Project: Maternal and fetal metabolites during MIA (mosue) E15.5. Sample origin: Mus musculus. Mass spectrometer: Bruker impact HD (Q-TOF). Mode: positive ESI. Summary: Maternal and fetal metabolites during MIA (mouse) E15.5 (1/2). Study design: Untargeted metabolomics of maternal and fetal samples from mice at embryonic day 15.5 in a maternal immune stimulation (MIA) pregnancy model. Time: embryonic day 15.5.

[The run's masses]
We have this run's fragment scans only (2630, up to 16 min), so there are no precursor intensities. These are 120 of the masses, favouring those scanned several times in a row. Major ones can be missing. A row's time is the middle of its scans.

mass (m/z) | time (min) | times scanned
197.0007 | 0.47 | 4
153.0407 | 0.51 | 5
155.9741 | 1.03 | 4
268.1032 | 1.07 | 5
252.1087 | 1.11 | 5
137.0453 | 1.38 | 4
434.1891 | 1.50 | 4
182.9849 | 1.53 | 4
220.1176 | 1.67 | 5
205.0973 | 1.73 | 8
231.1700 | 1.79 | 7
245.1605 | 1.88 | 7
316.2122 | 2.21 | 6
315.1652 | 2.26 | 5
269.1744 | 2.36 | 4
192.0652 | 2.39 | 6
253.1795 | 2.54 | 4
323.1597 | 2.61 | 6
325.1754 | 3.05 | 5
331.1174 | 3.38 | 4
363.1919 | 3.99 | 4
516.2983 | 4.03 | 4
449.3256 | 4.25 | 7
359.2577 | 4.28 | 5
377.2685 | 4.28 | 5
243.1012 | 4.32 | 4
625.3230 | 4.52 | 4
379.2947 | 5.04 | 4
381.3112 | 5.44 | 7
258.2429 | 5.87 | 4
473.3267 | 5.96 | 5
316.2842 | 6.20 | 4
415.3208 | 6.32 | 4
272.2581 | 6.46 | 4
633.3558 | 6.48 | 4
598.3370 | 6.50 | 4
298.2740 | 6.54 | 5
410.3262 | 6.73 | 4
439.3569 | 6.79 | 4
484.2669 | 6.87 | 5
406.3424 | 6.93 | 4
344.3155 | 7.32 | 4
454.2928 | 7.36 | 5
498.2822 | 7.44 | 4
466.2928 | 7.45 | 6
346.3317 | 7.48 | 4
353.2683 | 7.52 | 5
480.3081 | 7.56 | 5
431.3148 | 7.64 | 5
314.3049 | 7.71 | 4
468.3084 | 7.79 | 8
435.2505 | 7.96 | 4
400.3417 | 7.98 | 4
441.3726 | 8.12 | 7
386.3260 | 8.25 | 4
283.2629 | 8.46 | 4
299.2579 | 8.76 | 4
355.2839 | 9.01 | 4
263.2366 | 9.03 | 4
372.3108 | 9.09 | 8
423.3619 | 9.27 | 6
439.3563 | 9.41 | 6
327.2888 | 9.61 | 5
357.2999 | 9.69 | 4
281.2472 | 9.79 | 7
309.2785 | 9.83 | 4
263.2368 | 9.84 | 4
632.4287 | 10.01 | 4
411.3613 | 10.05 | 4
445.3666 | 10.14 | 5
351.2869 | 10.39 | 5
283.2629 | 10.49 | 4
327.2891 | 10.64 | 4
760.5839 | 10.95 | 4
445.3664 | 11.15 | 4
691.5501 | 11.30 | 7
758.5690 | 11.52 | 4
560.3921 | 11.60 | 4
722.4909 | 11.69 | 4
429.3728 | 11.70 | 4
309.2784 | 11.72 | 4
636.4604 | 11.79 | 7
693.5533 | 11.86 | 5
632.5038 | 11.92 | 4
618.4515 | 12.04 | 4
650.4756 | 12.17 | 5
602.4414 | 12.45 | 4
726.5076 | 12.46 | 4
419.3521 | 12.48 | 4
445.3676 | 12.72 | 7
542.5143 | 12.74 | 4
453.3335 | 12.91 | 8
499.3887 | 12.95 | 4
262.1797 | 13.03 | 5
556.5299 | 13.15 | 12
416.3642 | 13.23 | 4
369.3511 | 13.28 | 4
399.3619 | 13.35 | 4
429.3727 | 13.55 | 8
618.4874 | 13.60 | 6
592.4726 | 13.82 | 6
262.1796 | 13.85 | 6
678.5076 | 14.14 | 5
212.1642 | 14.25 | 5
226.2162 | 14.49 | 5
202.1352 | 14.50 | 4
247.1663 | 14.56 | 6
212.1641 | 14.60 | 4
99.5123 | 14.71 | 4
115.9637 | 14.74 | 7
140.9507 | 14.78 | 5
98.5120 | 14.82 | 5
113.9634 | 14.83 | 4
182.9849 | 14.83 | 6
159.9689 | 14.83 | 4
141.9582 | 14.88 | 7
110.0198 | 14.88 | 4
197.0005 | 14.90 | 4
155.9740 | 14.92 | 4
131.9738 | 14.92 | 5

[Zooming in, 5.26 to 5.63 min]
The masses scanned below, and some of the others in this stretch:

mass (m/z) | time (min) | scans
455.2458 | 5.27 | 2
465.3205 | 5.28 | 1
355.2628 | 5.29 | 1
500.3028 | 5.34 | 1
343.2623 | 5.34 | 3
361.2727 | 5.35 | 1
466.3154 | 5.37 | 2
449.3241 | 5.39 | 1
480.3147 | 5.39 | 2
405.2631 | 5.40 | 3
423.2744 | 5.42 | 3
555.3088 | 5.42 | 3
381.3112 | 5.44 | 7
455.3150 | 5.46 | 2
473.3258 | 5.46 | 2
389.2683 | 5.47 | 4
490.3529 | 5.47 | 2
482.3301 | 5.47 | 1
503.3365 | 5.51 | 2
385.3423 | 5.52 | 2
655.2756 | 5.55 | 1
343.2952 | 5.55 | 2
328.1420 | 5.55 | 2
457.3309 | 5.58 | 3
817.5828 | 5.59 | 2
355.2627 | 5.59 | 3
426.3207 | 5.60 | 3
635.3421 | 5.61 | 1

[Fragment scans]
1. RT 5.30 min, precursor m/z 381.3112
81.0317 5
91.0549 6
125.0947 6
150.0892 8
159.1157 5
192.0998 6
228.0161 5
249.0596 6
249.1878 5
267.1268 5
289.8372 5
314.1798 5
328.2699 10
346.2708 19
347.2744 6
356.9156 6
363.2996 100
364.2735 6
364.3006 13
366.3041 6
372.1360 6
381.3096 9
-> Ion formula probably C22H41N2O3+.
Annotated peaks:
- m/z 381.3096 C22H41N2O3+ (precursor)
- m/z 363.2996 C22H39N2O2+
- m/z 159.1157 C12H15+
- m/z 91.0549 C7H7+

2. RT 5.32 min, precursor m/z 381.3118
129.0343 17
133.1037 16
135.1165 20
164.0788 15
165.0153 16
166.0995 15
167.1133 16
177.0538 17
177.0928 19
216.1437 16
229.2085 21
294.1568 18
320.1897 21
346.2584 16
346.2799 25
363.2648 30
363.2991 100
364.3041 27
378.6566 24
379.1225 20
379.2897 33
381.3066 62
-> Small ions: 135.1165 C10H15+.

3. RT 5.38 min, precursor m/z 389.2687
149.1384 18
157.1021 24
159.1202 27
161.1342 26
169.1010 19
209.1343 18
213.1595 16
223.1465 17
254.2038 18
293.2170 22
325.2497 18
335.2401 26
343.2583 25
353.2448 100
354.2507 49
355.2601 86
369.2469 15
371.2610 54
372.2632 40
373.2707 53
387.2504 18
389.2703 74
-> The ion is C24H37O4+.

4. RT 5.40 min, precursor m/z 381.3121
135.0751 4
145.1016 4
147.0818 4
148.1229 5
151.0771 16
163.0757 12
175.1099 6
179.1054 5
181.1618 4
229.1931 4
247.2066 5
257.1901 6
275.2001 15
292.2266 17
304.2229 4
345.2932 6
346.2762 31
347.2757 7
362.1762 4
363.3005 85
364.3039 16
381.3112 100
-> Ion formula probably C22H41N2O3+. A better scan would help confirm this.
Annotated peaks:
- m/z 381.3112 C22H41N2O3+ (precursor)
- m/z 363.3005 C22H39N2O2+
- m/z 292.2266 C18H30NO2+
- m/z 179.1054 C11H15O2+
- m/z 163.0757 C10H11O2+
- m/z 145.1016 C11H13+

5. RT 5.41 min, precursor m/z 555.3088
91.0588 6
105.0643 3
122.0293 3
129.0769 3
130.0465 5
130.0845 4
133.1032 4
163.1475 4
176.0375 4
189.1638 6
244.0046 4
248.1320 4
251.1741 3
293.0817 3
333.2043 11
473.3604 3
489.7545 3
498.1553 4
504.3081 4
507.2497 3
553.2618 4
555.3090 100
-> Small ions: 163.1475 C12H19+.

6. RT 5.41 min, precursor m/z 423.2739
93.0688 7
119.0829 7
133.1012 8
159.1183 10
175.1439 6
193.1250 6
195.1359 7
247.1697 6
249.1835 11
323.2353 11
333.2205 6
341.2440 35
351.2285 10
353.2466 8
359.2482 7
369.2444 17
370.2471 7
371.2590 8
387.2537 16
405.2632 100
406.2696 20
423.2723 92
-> Ion C24H39O6+, likely [M+H]+ of C24H38O6; structure open.
Annotated peaks:
- m/z 423.2723 C24H39O6+ (precursor)
- m/z 406.2696 C24H38O5+•
- m/z 405.2632 C24H37O5+
- m/z 387.2537 C24H35O4+
- m/z 333.2205 C24H29O+
- m/z 323.2353 C23H31O+
- m/z 249.1835 C16H25O2+
- m/z 247.1697 C16H23O2+
- m/z 133.1012 C10H13+
- m/z 93.0688 C7H9+

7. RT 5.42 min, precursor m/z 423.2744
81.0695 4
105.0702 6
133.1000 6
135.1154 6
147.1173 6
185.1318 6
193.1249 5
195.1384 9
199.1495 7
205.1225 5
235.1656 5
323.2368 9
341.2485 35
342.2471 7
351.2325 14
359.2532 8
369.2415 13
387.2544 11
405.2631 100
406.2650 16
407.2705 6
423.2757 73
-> Ion C24H39O6+, likely [M+H]+ of C24H38O6; structure open.
Annotated peaks:
- m/z 423.2757 C24H39O6+ (precursor)
- m/z 405.2631 C24H37O5+
- m/z 369.2415 C24H33O3+
- m/z 351.2325 C24H31O2+
- m/z 323.2368 C23H31O+
- m/z 205.1225 C13H17O2+
- m/z 195.1384 C12H19O2+
- m/z 185.1318 C14H17+
- m/z 147.1173 C11H15+
- m/z 133.1000 C10H13+
- m/z 105.0702 C8H9+
- m/z 81.0695 C6H9+

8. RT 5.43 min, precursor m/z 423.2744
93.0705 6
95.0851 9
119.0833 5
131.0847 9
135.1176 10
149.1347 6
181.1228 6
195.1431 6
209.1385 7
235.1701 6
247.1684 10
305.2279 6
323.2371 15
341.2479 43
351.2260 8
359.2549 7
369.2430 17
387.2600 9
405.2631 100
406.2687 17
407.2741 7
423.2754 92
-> Ion C24H39O6+, likely [M+H]+ of C24H38O6; structure open.
Annotated peaks:
- m/z 423.2754 C24H39O6+ (precursor)
- m/z 405.2631 C24H37O5+
- m/z 369.2430 C24H33O3+
- m/z 341.2479 C23H33O2+
- m/z 323.2371 C23H31O+
- m/z 247.1684 C16H23O2+
- m/z 209.1385 C9H21O5+
- m/z 181.1228 C11H17O2+
- m/z 135.1176 C10H15+
- m/z 131.0847 C10H11+
- m/z 95.0851 C7H11+
- m/z 93.0705 C7H9+

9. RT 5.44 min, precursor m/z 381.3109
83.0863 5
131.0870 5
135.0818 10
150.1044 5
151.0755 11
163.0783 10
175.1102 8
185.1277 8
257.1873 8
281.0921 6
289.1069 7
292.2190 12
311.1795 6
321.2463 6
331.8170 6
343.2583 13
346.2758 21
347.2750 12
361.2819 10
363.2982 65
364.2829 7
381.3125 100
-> Ion formula probably C22H41N2O3+.

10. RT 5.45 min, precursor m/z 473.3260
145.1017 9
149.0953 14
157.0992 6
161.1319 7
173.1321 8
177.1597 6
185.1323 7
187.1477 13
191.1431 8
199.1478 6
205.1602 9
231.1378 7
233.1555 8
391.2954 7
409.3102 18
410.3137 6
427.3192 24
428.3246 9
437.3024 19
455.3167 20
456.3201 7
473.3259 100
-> Ion C29H45O5+, likely [M+H]+ of C29H44O5; structure open.

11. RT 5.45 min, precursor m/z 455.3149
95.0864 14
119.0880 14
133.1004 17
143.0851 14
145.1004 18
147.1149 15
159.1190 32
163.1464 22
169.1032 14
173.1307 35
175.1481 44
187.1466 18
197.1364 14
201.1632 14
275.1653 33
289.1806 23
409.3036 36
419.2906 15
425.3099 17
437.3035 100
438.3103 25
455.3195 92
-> Elutes with scan 10, and the two masses fit one molecule, C29H44O5, as [M+H]+ there and [M+H-H2O]+ here. From this scan alone: Losses from the precursor: H2O to 437.3035. Small ions: 145.1004 C11H13+, 143.0851 C11H11+, 133.1004 C10H13+.

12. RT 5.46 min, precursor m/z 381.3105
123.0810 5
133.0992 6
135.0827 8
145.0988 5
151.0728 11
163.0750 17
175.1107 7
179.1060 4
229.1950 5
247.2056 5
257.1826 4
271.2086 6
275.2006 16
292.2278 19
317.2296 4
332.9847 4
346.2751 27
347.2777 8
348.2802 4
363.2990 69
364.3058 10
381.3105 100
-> Ion formula probably C22H41N2O3+.

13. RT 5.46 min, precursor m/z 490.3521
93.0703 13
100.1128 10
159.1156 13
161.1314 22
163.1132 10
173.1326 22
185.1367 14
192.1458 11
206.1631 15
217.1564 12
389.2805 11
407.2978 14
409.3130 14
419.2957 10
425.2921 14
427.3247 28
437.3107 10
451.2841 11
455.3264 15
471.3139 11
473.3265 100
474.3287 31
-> Appears at about the same time as scan 10, and together they fit one molecule, C29H44O5, as [M+H]+ there and [M+NH4]+ here. So this ion is probably C29H48NO5+.

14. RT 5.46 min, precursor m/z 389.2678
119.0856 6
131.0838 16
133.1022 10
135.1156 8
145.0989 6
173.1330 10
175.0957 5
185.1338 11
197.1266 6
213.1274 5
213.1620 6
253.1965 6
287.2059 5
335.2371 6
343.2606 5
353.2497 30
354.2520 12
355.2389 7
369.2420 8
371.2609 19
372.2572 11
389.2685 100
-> The ion is C24H37O4+.

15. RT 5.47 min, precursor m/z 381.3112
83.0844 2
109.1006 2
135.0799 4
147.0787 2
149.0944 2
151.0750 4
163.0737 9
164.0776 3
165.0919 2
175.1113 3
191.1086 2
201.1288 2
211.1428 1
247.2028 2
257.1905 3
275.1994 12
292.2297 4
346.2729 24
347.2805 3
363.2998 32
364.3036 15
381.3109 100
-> Ion formula probably C22H41N2O3+.
Annotated peaks:
- m/z 381.3109 C22H41N2O3+ (precursor)
- m/z 363.2998 C22H39N2O2+
- m/z 346.2729 C22H36NO2+
- m/z 211.1428 C11H19N2O2+
- m/z 175.1113 C12H15O+
- m/z 151.0750 C9H11O2+
- m/z 135.0799 C9H11O+
- m/z 109.1006 C8H13+

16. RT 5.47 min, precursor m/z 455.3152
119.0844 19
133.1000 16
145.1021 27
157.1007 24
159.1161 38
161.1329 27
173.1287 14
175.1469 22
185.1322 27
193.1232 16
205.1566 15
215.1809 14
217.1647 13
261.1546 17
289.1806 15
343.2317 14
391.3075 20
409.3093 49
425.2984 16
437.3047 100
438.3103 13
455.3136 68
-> Appears at about the same time as scan 10, and the two masses fit one molecule, C29H44O5, as [M+H]+ there and [M+H-H2O]+ here. The ion is then C29H43O4+.
Annotated peaks:
- m/z 455.3136 C29H43O4+ (precursor)
- m/z 437.3047 C29H41O3+
- m/z 409.3093 C28H41O2+
- m/z 185.1322 C14H17+
- m/z 175.1469 C13H19+
- m/z 161.1329 C12H17+
- m/z 159.1161 C12H15+
- m/z 157.1007 C12H13+
- m/z 133.1000 C10H13+
- m/z 119.0844 C9H11+

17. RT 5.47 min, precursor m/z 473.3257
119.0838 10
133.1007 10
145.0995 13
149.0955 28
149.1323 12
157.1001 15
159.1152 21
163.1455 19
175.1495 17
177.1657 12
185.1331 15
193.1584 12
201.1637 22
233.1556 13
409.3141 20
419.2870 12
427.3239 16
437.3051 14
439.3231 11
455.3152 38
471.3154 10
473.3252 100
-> The ion is C29H45O5+.

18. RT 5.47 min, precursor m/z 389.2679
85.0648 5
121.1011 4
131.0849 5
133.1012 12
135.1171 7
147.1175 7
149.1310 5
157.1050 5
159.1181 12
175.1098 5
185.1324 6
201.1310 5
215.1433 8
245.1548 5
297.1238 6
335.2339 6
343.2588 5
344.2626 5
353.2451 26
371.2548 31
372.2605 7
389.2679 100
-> Ion C24H37O4+, likely [M+H]+ of C24H36O4; structure open.

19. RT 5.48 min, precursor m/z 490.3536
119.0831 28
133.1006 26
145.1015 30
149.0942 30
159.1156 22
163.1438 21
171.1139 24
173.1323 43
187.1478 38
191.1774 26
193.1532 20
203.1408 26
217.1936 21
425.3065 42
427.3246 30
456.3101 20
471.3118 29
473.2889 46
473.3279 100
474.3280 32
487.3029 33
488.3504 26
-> Appears at about the same time as scan 10, and together they fit one molecule, C29H44O5, as [M+H]+ there and [M+NH4]+ here. So this ion is probably C29H48NO5+.

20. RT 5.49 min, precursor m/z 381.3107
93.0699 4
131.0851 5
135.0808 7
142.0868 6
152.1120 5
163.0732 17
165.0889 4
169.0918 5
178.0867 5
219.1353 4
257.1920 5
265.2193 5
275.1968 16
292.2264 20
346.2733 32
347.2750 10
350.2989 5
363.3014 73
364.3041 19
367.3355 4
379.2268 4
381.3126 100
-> Ion formula probably C22H41N2O3+.

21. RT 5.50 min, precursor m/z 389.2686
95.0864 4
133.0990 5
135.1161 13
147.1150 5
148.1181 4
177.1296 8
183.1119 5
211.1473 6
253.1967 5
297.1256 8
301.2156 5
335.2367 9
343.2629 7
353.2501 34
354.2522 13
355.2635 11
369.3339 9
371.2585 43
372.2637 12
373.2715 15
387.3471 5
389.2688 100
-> The ion is C24H37O4+.

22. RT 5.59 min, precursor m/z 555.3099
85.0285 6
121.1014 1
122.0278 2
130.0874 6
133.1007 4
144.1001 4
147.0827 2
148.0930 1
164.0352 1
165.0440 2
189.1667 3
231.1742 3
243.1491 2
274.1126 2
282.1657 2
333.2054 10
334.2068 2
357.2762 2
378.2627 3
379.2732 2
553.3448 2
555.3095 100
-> Ion formula probably C28H47N2O7S+. Another ion of the same compound would help confirm this.
Annotated peaks:
- m/z 555.3095 C28H47N2O7S+ (precursor)
- m/z 379.2732 C25H35N2O+
- m/z 378.2627 C22H36NO4+
- m/z 333.2054 C20H29O4+
- m/z 274.1126 C15H18N2OS+•
- m/z 243.1491 C15H19N2O+
- m/z 231.1742 C16H23O+
- m/z 189.1667 C11H25S+
- m/z 147.0827 C7H15OS+
- m/z 133.1007 C10H13+
- m/z 122.0278 C3H8NO2S+
- m/z 121.1014 C9H13+
- m/z 85.0285 C4H5O2+

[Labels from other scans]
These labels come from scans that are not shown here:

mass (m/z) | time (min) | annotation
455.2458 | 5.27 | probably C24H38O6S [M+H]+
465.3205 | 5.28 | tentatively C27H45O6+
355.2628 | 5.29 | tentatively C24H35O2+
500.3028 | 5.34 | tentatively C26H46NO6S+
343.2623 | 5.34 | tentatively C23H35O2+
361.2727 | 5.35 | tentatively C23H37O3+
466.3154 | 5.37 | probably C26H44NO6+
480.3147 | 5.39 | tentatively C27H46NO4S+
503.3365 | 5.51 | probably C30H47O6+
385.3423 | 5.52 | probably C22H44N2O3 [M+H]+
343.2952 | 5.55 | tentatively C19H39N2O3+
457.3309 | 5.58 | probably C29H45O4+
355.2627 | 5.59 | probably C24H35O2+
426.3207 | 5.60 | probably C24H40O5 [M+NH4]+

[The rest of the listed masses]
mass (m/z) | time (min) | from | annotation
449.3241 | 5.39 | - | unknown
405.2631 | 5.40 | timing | probably [M+H-H2O]+ of the molecule that gives 423.2744 (C24H38O6)
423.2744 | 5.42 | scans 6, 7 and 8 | probably C24H38O6 [M+H]+
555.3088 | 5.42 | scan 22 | tentatively C28H47N2O7S+
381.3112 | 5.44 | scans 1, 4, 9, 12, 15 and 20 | tentatively C22H41N2O3+
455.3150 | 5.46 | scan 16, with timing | probably [M+H-H2O]+ of the molecule that gives 473.3258 (C29H44O5)
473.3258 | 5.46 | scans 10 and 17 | probably C29H44O5 [M+H]+
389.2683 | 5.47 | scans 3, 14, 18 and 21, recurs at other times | probably C24H36O4 [M+H]+ (perhaps background, or a peak's tail)
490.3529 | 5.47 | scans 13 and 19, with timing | probably [M+NH4]+ of the molecule that gives 473.3258 (C29H44O5)
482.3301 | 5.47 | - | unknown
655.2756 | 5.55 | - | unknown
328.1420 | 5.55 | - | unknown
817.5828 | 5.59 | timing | probably [2M+H]+ of the molecule that gives 426.3207 (C24H40O5)
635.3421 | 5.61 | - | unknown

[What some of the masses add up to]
- At 5.42 min, 2 masses probably come from one molecule, C24H38O6: 423.2744 [M+H]+ and 405.2631 [M+H-H2O]+.
- At 5.46 min, 3 masses probably come from one molecule, C29H44O5: 473.3258 [M+H]+, 490.3529 [M+NH4]+ and 455.3150 [M+H-H2O]+.
- At 5.60 min, 2 masses probably come from one molecule, C24H40O5: 426.3207 [M+NH4]+ and 817.5828 [2M+H]+.